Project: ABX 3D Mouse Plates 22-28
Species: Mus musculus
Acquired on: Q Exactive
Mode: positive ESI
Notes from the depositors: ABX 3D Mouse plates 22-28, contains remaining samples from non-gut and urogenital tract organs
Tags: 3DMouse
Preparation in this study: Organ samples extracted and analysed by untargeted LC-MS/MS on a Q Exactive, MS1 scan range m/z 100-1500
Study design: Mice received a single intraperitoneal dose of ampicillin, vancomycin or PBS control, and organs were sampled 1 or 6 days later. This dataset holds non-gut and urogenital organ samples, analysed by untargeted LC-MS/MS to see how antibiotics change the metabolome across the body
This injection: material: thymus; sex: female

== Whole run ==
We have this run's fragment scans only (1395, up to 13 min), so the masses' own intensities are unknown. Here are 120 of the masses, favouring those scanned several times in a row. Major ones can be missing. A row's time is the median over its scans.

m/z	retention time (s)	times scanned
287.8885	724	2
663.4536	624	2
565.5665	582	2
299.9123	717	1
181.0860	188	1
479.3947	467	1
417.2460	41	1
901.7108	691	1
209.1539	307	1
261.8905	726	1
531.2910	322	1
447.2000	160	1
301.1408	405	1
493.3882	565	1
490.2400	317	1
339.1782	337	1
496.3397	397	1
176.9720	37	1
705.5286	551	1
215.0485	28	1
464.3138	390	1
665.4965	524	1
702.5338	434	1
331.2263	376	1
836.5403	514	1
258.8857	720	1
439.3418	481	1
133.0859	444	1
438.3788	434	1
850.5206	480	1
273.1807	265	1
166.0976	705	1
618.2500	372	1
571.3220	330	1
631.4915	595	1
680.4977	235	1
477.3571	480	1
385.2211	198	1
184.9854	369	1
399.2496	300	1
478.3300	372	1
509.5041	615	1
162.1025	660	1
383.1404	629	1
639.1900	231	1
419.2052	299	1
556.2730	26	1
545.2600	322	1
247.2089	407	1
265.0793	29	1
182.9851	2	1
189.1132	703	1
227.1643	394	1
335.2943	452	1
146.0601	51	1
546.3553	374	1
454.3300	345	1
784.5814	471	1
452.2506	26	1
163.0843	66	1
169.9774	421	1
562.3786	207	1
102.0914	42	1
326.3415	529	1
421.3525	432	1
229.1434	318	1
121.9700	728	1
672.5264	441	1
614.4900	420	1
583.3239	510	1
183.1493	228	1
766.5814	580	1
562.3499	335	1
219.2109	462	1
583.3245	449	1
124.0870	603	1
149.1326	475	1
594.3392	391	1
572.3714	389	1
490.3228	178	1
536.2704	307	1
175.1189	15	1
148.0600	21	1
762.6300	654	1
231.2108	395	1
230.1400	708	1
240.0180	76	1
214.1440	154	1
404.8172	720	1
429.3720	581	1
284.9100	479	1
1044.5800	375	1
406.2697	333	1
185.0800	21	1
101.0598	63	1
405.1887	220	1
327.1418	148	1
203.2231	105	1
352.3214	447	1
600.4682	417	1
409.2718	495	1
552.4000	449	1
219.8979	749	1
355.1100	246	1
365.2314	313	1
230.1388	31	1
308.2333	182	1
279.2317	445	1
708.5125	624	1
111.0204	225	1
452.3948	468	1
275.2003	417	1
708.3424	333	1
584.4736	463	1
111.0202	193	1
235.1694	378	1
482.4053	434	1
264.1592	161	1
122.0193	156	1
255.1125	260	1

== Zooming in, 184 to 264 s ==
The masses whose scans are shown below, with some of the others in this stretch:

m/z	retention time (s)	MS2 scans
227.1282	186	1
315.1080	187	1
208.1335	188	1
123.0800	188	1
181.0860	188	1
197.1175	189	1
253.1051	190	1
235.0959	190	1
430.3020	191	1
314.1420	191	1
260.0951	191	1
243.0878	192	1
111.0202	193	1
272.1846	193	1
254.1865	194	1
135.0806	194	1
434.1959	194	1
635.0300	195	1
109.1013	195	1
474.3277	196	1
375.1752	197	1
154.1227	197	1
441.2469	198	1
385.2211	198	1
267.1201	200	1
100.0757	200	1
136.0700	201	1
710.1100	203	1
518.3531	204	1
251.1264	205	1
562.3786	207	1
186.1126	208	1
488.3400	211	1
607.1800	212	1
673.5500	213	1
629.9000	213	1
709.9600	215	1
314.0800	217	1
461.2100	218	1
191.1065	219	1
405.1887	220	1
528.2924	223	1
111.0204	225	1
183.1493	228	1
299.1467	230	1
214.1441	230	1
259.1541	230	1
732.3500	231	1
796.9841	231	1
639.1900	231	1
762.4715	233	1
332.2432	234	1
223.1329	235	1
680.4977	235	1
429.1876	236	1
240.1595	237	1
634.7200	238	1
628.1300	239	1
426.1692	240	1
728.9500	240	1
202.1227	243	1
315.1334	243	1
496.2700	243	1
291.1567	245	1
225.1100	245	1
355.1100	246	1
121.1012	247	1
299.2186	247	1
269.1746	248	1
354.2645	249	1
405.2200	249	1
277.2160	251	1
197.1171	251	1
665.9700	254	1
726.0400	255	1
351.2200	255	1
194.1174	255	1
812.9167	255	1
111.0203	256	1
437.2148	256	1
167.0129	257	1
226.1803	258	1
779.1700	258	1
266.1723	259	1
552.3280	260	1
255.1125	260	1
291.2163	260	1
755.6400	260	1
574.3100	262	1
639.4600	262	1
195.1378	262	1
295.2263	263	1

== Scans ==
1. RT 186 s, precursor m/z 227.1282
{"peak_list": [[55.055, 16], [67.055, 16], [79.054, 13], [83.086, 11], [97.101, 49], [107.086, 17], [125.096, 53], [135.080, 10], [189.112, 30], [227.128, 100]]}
Ion formula C12H19O4+; adduct and structure open.
Assigned peaks: 55.055: C4H7+; 67.055: C5H7+; 79.054: C6H7+; 83.086: C6H11+; 97.101: C7H13+; 107.086: C8H11+; 125.096: C8H13O+; 135.080: C9H11O+ (C3H8O3 lost); 189.112: C9H17O4+ (C3H2 lost); 227.128: C12H19O4+ precursor

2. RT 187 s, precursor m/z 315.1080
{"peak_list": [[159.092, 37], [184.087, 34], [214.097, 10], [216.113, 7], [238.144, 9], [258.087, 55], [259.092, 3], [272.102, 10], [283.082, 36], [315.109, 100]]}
Likely formula C15H14N4O4 ([M+H]+, ion C15H15N4O4+).
Assigned peaks: 159.092: C10H11N2+; 184.087: C11H10N3+; 214.097: C12H12N3O+; 216.113: C12H14N3O+ (C3HNO3 lost); 258.087: C13H12N3O3+ (C2H3NO lost); 283.082: C14H11N4O3+ (CH4O lost); 315.109: C15H15N4O4+ precursor

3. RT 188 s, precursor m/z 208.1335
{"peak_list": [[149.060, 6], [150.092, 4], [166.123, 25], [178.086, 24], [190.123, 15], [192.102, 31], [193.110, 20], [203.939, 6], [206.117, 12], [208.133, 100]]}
Ion formula C12H18NO2+; adduct and structure open.
Assigned peaks: 149.060: C9H9O2+ (C3H9N lost); 150.092: C9H12NO+ (C3H6O lost); 166.123: C10H16NO+ (C2H2O lost); 178.086: C10H12NO2+ (C2H6 lost); 190.123: C12H16NO+ (H2O lost); 192.102: C11H14NO2+ (CH4 lost); 193.110: C11H15NO2+•; 208.133: C12H18NO2+ precursor

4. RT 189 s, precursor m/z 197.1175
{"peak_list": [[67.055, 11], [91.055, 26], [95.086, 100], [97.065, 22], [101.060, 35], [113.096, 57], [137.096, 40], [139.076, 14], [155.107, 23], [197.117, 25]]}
Ion formula C11H17O3+; adduct and structure open.
Assigned peaks: 67.055: C5H7+; 91.055: C7H7+; 95.086: C7H11+; 97.065: C6H9O+; 101.060: C5H9O2+ (C6H8O lost); 113.096: C7H13O+ (C4H4O2 lost); 137.096: C9H13O+ (C2H4O2 lost); 139.076: C8H11O2+ (C3H6O lost); 155.107: C9H15O2+ (C2H2O lost); 197.117: C11H17O3+ precursor

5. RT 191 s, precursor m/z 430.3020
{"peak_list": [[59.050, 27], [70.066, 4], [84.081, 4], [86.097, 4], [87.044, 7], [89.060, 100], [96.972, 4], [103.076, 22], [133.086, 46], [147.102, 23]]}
Likely formula C19H40O9 ([M+NH4]+, ion C19H44NO9+). Likely class: Organooxygen compounds.
Assigned peaks: 59.050: C3H7O+; 87.044: C4H7O2+; 89.060: C4H9O2+; 103.076: C5H11O2+; 133.086: C6H13O3+; 147.102: C7H15O3+

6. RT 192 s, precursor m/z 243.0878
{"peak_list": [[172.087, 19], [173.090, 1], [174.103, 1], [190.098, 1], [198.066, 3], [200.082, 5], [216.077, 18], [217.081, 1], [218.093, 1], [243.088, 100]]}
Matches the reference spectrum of lumichrome. Formula C12H10N4O2, ion [M+H]+, structure Cc1cc2nc3[nH]c(=O)[nH]c(=O)c3nc2cc1C.
Assigned peaks: 172.087: C10H10N3+ (C2HNO2 lost); 198.066: C11H8N3O+ (CH3NO lost); 200.082: C11H10N3O+ (HNCO lost); 216.077: C11H10N3O2+ (HCN lost); 243.088: C12H11N4O2+ precursor

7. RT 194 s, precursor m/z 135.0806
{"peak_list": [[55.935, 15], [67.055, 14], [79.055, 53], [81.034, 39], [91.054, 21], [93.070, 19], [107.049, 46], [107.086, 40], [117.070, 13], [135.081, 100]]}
Ion formula C9H11O+; adduct and structure open.
Possible structures for C9H12O2 [M+H-H2O]+ (probability): 3a-hydroxy-5,6,7,7a-tetrahydro-4H-inden-1-one, O=C1C=CC2(O)CCCCC12: 0.05; 7-hydroxy-3a,4,5,6,7,7a-hexahydroinden-1-one, O=C1C=CC2CCCC(O)C12: 0.03; 3-(cyclohexen-1-yl)prop-2-enoic acid, O=C(O)C=CC1=CCCCC1: 0.03; other: 0.89
Assigned peaks: 67.055: C5H7+ (C4H4O lost); 79.055: C6H7+ (C3H4O lost); 81.034: C5H5O+ (C4H6 lost); 91.054: C7H7+ (C2H4O lost); 93.070: C7H9+ (C2H2O lost); 107.049: C7H7O+ (C2H4 lost); 107.086: C8H11+ (CO lost); 117.070: C9H9+ (H2O lost); 135.081: C9H11O+ precursor

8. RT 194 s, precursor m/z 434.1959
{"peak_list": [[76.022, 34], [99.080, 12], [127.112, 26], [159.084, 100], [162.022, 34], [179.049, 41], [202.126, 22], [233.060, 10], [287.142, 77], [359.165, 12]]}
Likely formula C18H31N3O7S ([M+H]+, ion C18H32N3O7S+). Likely class: Carboxylic acids and derivatives.
Possible structures for C18H31N3O7S [M+H]+ (probability): CCCCCC(=O)CCSCC(NC(=O)CCC(N)C(=O)O)C(=O)NCC(=O)O (in silico): 0.21; other: 0.79
Assigned peaks: 76.022: C2H6NS+; 99.080: C6H11O+; 127.112: C8H15O+; 159.084: C8H15OS+; 162.022: C5H8NO3S+; 202.126: C10H20NOS+; 287.142: C13H23N2O3S+

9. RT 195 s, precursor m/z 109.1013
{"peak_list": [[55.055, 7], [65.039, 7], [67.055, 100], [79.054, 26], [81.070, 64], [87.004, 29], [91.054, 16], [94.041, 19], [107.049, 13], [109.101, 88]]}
Ion formula C8H13+; adduct and structure open.
Assigned peaks: 55.055: C4H7+ (C4H6 lost); 65.039: C5H5+ (C3H8 lost); 67.055: C5H7+ (C3H6 lost); 79.054: C6H7+ (C2H6 lost); 81.070: C6H9+ (C2H4 lost); 109.101: C8H13+ precursor

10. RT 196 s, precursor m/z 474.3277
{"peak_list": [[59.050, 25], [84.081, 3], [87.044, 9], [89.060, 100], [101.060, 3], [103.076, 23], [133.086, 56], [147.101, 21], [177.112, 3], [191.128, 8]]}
Likely formula C21H44O10 ([M+NH4]+, ion C21H48NO10+).
Possible structures for C21H44O10 [M+NH4]+ (probability): CCOCCOCCOCCOCCOCCOCCOCCOCCOCCOC: 0.12; other: 0.88
Assigned peaks: 59.050: C3H7O+; 87.044: C4H7O2+; 89.060: C4H9O2+; 103.076: C5H11O2+; 133.086: C6H13O3+; 147.101: C7H15O3+; 191.128: C9H19O4+

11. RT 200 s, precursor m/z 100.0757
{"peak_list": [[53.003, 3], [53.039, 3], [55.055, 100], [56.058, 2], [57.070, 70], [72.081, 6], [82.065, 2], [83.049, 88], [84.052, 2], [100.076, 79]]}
Ion formula C5H10NO+; adduct and structure open.
Assigned peaks: 55.055: C4H7+ (CH3NO lost); 57.070: C4H9+ (HNCO lost); 72.081: C4H10N+ (CO lost); 83.049: C5H7O+ (NH3 lost); 100.076: C5H10NO+ precursor

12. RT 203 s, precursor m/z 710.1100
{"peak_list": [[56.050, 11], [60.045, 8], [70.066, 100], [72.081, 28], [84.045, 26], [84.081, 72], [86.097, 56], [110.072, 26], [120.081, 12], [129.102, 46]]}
Small ions: 129.102 C6H13N2O+, 120.081 C8H10N+, 110.072 C5H8N3+, 86.097 C5H12N+, 84.081 C5H10N+, 84.045 C4H6NO+, 72.081 C4H10N+, 70.066 C4H8N+, 60.045 C2H6NO+, 56.050 C3H6N+. Commonly read as 110.072 (histidine immonium), 86.097 (leucine or isoleucine immonium), 84.081 (lysine or pipecolate immonium), though other structures fit. No confident formula. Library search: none.

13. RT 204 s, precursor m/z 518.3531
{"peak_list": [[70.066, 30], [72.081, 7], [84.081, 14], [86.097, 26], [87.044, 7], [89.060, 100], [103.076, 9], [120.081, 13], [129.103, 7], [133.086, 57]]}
Ion formula C23H52NO11+; adduct and structure open.
Assigned peaks: 87.044: C4H7O2+; 89.060: C4H9O2+; 103.076: C5H11O2+; 133.086: C6H13O3+

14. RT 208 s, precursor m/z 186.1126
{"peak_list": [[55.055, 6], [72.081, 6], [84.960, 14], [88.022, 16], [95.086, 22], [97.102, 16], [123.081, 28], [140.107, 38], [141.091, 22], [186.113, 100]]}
Ion formula C9H16NO3+; adduct and structure open.
Assigned peaks: 55.055: C4H7+; 72.081: C4H10N+; 95.086: C7H11+ (C2H5NO3 lost); 97.102: C7H13+ (C2H3NO3 lost); 123.081: C8H11O+ (CH5NO2 lost); 140.107: C8H14NO+ (CH2O2 lost); 141.091: C8H13O2+ (CH3NO lost); 186.113: C9H16NO3+ precursor

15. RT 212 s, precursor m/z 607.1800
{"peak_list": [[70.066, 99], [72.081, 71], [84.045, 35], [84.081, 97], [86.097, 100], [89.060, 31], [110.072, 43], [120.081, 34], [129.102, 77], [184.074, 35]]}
Small ions: 129.102 C6H13N2O+, 120.081 C8H10N+, 110.072 C5H8N3+, 89.060 C4H9O2+, 86.097 C5H12N+, 84.081 C5H10N+, 84.045 C4H6NO+, 72.081 C4H10N+, 70.066 C4H8N+. Commonly read as 120.081 (phenylalanine immonium), 110.072 (histidine immonium), 89.060 (polyethylene glycol unit), though other structures fit. No confident formula. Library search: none.

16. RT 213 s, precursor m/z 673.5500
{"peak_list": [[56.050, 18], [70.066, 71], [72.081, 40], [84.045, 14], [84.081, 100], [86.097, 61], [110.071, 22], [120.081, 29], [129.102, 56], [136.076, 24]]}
Small ions: 136.076 C8H10NO+, 129.102 C6H13N2O+, 120.081 C8H10N+, 110.071 C5H8N3+, 86.097 C5H12N+, 84.081 C5H10N+, 84.045 C4H6NO+, 72.081 C4H10N+, 70.066 C4H8N+, 56.050 C3H6N+. Commonly read as 136.076 (tyrosine immonium), 120.081 (phenylalanine immonium), 110.071 (histidine immonium), though other structures fit. No confident formula. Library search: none.

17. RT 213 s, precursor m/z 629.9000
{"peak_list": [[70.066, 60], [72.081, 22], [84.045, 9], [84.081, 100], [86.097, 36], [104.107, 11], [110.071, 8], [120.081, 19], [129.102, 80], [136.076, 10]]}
Small ions: 136.076 C8H10NO+, 129.102 C6H13N2O+, 120.081 C8H10N+, 110.071 C5H8N3+, 104.107 C5H14NO+, 86.097 C5H12N+, 84.081 C5H10N+, 84.045 C4H6NO+, 72.081 C4H10N+, 70.066 C4H8N+. Commonly read as 120.081 (phenylalanine immonium), 86.097 (leucine or isoleucine immonium), 84.081 (lysine or pipecolate immonium), though other structures fit. No confident formula. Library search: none.

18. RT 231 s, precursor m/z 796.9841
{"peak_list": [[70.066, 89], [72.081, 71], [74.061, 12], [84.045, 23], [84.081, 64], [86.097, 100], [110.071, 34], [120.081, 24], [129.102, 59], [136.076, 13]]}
Small ions: 136.076 C8H10NO+, 129.102 C6H13N2O+, 120.081 C8H10N+, 110.071 C5H8N3+, 86.097 C5H12N+, 84.081 C5H10N+, 84.045 C4H6NO+, 74.061 C3H8NO+, 72.081 C4H10N+, 70.066 C4H8N+. Commonly read as 120.081 (phenylalanine immonium), 110.071 (histidine immonium), 86.097 (leucine or isoleucine immonium), though other structures fit. No confident formula. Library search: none.

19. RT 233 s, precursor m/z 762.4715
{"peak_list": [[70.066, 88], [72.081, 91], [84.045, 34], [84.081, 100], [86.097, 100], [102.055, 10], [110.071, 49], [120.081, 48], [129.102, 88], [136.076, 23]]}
Small ions: 129.102 C6H13N2O+, 120.081 C8H10N+, 110.071 C5H8N3+, 102.055 C4H8NO2+, 86.097 C5H12N+, 84.081 C5H10N+, 84.045 C4H6NO+, 72.081 C4H10N+, 70.066 C4H8N+. Commonly read as 120.081 (phenylalanine immonium), 110.071 (histidine immonium), 84.081 (lysine or pipecolate immonium), though other structures fit. No confident formula. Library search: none.

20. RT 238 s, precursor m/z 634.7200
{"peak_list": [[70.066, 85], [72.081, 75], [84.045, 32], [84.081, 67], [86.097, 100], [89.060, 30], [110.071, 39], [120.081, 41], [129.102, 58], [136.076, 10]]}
Small ions: 136.076 C8H10NO+, 129.102 C6H13N2O+, 120.081 C8H10N+, 110.071 C5H8N3+, 89.060 C4H9O2+, 86.097 C5H12N+, 84.081 C5H10N+, 84.045 C4H6NO+, 72.081 C4H10N+, 70.066 C4H8N+. Commonly read as 120.081 (phenylalanine immonium), 110.071 (histidine immonium), 89.060 (polyethylene glycol unit), though other structures fit. Tentative formulas, best first: C44H92N+, score 0.20. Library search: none.

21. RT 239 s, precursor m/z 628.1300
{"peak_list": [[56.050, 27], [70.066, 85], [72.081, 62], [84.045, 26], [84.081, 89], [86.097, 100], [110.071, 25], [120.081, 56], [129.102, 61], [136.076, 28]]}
Small ions: 136.076 C8H10NO+, 129.102 C6H13N2O+, 120.081 C8H10N+, 110.071 C5H8N3+, 86.097 C5H12N+, 84.081 C5H10N+, 84.045 C4H6NO+, 72.081 C4H10N+, 70.066 C4H8N+, 56.050 C3H6N+. Commonly read as 136.076 (tyrosine immonium), 120.081 (phenylalanine immonium), 110.071 (histidine immonium), though other structures fit. No confident formula. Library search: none.

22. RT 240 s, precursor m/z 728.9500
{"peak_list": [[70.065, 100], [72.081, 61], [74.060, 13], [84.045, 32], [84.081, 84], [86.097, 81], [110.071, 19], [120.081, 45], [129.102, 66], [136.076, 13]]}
Small ions: 136.076 C8H10NO+, 129.102 C6H13N2O+, 120.081 C8H10N+, 110.071 C5H8N3+, 86.097 C5H12N+, 84.081 C5H10N+, 84.045 C4H6NO+, 74.060 C3H8NO+, 72.081 C4H10N+, 70.065 C4H8N+. Commonly read as 120.081 (phenylalanine immonium), 110.071 (histidine immonium), 86.097 (leucine or isoleucine immonium), though other structures fit. No confident formula. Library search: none.

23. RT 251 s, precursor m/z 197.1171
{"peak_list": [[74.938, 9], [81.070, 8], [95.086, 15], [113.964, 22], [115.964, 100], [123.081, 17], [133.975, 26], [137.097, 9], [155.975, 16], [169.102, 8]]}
Ion formula C11H17O3+; adduct and structure open. Another ion of the same compound would help confirm this. Some main peaks are unassigned, so the spectrum may be mixed.

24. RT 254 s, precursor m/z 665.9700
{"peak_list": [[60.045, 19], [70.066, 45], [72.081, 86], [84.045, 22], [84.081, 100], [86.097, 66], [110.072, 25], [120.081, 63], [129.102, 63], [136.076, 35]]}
Small ions: 136.076 C8H10NO+, 129.102 C6H13N2O+, 120.081 C8H10N+, 110.072 C5H8N3+, 86.097 C5H12N+, 84.081 C5H10N+, 84.045 C4H6NO+, 72.081 C4H10N+, 70.066 C4H8N+, 60.045 C2H6NO+. Commonly read as 136.076 (tyrosine immonium), 120.081 (phenylalanine immonium), 110.072 (histidine immonium), though other structures fit. No confident formula. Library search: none.

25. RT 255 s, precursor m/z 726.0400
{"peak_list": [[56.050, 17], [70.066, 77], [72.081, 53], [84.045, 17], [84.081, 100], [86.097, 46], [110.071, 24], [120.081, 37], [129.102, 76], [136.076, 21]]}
Small ions: 136.076 C8H10NO+, 129.102 C6H13N2O+, 120.081 C8H10N+, 110.071 C5H8N3+, 86.097 C5H12N+, 84.081 C5H10N+, 84.045 C4H6NO+, 72.081 C4H10N+, 70.066 C4H8N+, 56.050 C3H6N+. Commonly read as 136.076 (tyrosine immonium), 120.081 (phenylalanine immonium), 110.071 (histidine immonium), though other structures fit. No confident formula. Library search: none.

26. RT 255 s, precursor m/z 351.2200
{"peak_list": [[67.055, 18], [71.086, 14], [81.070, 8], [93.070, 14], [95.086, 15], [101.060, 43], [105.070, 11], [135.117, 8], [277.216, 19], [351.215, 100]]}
Small ions: 135.117 C10H15+, 105.070 C8H9+, 101.060 C5H9O2+, 95.086 C7H11+, 93.070 C7H9+, 81.070 C6H9+, 71.086 C5H11+, 67.055 C5H7+. No confident formula. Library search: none.

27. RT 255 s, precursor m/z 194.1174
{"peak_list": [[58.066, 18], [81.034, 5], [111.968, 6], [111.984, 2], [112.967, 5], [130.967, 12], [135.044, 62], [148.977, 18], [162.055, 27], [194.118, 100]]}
Likely formula C11H15NO2 ([M+H]+, ion C11H16NO2+).
Assigned peaks: 58.066: C3H8N+; 81.034: C5H5O+; 135.044: C8H7O2+ (C3H9N lost); 194.118: C11H16NO2+ precursor

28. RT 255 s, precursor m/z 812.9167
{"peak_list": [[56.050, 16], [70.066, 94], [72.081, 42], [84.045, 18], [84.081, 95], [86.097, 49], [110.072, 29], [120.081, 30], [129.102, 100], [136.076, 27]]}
Small ions: 136.076 C8H10NO+, 129.102 C6H13N2O+, 120.081 C8H10N+, 110.072 C5H8N3+, 86.097 C5H12N+, 84.081 C5H10N+, 84.045 C4H6NO+, 72.081 C4H10N+, 70.066 C4H8N+, 56.050 C3H6N+. Commonly read as 136.076 (tyrosine immonium), 120.081 (phenylalanine immonium), 110.072 (histidine immonium), though other structures fit. No confident formula. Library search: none.

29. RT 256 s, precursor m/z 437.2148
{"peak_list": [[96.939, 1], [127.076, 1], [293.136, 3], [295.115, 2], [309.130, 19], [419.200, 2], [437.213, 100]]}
Ion formula probably C21H34NaO8+. A better scan would help confirm this.
Assigned peaks: 127.076: C7H11O2+; 293.136: C14H22NaO5+; 295.115: C13H20NaO6+; 309.130: C14H22NaO6+; 437.213: C21H34NaO8+ precursor

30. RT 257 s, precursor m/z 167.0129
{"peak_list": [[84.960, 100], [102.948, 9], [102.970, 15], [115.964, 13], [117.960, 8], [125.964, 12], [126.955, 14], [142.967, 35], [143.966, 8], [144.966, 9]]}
Likely inorganic or metal-containing ion.

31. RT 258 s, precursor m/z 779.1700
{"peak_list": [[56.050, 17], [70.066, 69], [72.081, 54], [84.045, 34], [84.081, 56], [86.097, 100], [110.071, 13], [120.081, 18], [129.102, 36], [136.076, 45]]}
Small ions: 136.076 C8H10NO+, 129.102 C6H13N2O+, 120.081 C8H10N+, 110.071 C5H8N3+, 86.097 C5H12N+, 84.081 C5H10N+, 84.045 C4H6NO+, 72.081 C4H10N+, 70.066 C4H8N+, 56.050 C3H6N+. Commonly read as 136.076 (tyrosine immonium), 120.081 (phenylalanine immonium), 84.081 (lysine or pipecolate immonium), though other structures fit. No confident formula. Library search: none.

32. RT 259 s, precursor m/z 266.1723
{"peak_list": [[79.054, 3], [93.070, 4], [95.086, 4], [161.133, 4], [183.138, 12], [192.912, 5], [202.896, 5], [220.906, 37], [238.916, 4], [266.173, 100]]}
Likely inorganic or metal-containing ion. A better scan would help confirm this.

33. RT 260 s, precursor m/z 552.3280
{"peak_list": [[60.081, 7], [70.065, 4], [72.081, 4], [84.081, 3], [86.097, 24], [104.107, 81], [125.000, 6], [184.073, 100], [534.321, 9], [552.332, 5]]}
Tentatively the lipid LPC 18:2;O2 (C26H50NO9P, [M+H]+).
Assigned peaks: 60.081: C3H10N+; 70.065: C4H8N+; 86.097: C5H12N+; 104.107: C5H14NO+; 125.000: C2H6O4P+; 184.073: C5H15NO4P+; 534.321: C26H49NO8P+ (H2O lost); 552.332: C26H51NO9P+ precursor

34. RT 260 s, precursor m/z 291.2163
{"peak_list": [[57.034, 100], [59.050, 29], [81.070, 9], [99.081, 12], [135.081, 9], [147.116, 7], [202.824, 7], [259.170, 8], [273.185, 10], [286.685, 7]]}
Likely formula C15H30O5 ([M+H]+, ion C15H31O5+).
Possible structures (probability): PPG (5), CC(O)COC(C)COC(C)COC(C)COC(C)CO as [M+H-H2O]+: 0.13; CC(CO)OCC(C)OCC(C)OC1(O)CCCCC1 as [M+H]+: 0.04; 2-[2-[2-(2-prop-2-enoxypropoxy)propoxy]propoxy]propan-1-ol, C=CCOC(C)COC(C)COC(C)COC(C)CO as [M+H]+: 0.04; other: 0.79
Assigned peaks: 57.034: C3H5O+; 59.050: C3H7O+; 81.070: C6H9+; 99.081: C6H11O+; 135.081: C9H11O+

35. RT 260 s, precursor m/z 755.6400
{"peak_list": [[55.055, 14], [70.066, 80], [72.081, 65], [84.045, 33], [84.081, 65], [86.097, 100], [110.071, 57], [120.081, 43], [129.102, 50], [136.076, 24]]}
Small ions: 136.076 C8H10NO+, 129.102 C6H13N2O+, 120.081 C8H10N+, 110.071 C5H8N3+, 86.097 C5H12N+, 84.081 C5H10N+, 84.045 C4H6NO+, 72.081 C4H10N+, 70.066 C4H8N+, 55.055 C4H7+. Commonly read as 136.076 (tyrosine immonium), 120.081 (phenylalanine immonium), 110.071 (histidine immonium), though other structures fit. No confident formula. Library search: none.

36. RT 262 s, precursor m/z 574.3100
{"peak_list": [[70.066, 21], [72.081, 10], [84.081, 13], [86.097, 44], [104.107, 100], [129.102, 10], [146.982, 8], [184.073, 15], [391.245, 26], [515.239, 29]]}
Comes out with scan 33, and the two masses fit one molecule, C26H50NO9P, as [M+H]+ there and [M+Na]+ here. Tentatively the lipid LPC 18:2;O2 (C26H50NO9P, [M+Na]+).
Assigned peaks: 70.066: C4H8N+; 72.081: C4H10N+; 84.081: C5H10N+; 86.097: C5H12N+; 104.107: C5H14NO+; 146.982: C2H5NaO4P+; 391.245: C21H36NaO5+; 515.239: C23H41NaO9P+ (C3H9N lost)

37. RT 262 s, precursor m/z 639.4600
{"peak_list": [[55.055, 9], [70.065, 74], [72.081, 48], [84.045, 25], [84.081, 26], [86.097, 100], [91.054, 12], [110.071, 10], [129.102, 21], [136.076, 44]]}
Small ions: 136.076 C8H10NO+, 129.102 C6H13N2O+, 110.071 C5H8N3+, 91.054 C7H7+, 86.097 C5H12N+, 84.081 C5H10N+, 84.045 C4H6NO+, 72.081 C4H10N+, 70.065 C4H8N+, 55.055 C4H7+. Commonly read as 136.076 (tyrosine immonium), 86.097 (leucine or isoleucine immonium), 84.081 (lysine or pipecolate immonium), though other structures fit. No confident formula. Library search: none.

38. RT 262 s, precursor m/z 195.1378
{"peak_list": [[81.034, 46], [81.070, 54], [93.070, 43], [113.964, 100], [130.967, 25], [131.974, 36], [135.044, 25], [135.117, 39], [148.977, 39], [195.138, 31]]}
Likely formula C12H18O2 ([M+H]+, ion C12H19O2+).
Assigned peaks: 81.034: C5H5O+; 81.070: C6H9+; 93.070: C7H9+; 135.117: C10H15+ (C2H4O2 lost); 195.138: C12H19O2+ precursor

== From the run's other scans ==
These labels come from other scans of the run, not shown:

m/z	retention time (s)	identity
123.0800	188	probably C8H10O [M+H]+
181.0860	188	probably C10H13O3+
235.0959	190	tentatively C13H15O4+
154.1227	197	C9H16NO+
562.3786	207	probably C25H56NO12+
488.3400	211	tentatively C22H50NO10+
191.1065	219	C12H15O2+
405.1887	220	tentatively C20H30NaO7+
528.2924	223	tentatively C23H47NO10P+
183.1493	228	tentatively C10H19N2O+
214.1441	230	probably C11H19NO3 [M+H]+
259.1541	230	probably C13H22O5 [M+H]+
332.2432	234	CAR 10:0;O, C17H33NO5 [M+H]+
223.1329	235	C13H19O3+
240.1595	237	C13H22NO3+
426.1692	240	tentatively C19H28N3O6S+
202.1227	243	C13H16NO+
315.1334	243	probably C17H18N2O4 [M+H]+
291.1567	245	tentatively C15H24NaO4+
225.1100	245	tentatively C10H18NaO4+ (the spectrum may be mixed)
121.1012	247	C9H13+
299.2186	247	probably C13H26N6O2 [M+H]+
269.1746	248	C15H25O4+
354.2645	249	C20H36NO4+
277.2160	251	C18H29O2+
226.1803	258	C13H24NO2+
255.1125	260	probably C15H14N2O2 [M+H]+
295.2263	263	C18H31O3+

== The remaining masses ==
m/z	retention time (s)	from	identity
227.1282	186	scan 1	C12H19O4+
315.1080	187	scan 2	probably C15H14N4O4 [M+H]+
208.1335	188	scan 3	C12H18NO2+
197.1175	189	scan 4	C11H17O3+
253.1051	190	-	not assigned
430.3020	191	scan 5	probably C19H40O9 [M+NH4]+
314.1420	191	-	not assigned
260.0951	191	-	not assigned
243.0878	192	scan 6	putatively lumichrome, C12H10N4O2 [M+H]+
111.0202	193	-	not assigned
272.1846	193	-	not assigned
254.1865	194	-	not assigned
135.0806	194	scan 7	C9H11O+
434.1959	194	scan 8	probably C18H31N3O7S [M+H]+
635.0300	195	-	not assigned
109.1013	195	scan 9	C8H13+
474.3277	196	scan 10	probably C21H44O10 [M+NH4]+
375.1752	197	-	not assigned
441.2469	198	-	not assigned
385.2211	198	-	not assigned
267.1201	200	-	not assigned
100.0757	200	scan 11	C5H10NO+
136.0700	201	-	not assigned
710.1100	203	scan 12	not assigned
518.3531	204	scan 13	C23H52NO11+
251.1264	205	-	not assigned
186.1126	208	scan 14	C9H16NO3+
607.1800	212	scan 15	not assigned
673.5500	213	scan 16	not assigned
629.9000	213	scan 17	not assigned
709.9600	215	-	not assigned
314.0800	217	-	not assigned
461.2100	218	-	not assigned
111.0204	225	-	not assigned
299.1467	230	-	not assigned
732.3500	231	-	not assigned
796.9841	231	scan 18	not assigned
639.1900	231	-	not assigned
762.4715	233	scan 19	not assigned
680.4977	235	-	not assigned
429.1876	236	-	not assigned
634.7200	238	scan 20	not assigned
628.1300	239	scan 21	not assigned
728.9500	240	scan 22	not assigned
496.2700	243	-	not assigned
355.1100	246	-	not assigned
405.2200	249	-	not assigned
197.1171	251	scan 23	probably C11H17O3+ (the spectrum may be mixed)
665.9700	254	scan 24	not assigned
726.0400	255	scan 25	not assigned
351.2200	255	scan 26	not assigned
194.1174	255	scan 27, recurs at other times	probably C11H15NO2 [M+H]+ (perhaps background, or a peak's tail)
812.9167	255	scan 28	not assigned
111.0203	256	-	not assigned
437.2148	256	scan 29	tentatively C21H34NaO8+
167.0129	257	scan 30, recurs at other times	probably an inorganic or metal-containing ion (perhaps background, or a peak's tail)
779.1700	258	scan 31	not assigned
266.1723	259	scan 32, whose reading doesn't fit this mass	not assigned
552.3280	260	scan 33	tentatively LPC 18:2;O2, C26H50NO9P [M+H]+
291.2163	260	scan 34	probably C15H30O5 [M+H]+
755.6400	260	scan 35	not assigned
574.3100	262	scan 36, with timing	probably [M+Na]+ of the molecule that gives 552.3280 (tentatively LPC 18:2;O2)
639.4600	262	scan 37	not assigned
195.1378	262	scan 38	probably C12H18O2 [M+H]+

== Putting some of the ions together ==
- At 260 s, 2 masses probably come from one molecule, tentatively LPC 18:2;O2 (C26H50NO9P): 552.3280 [M+H]+ and 574.3100 [M+Na]+.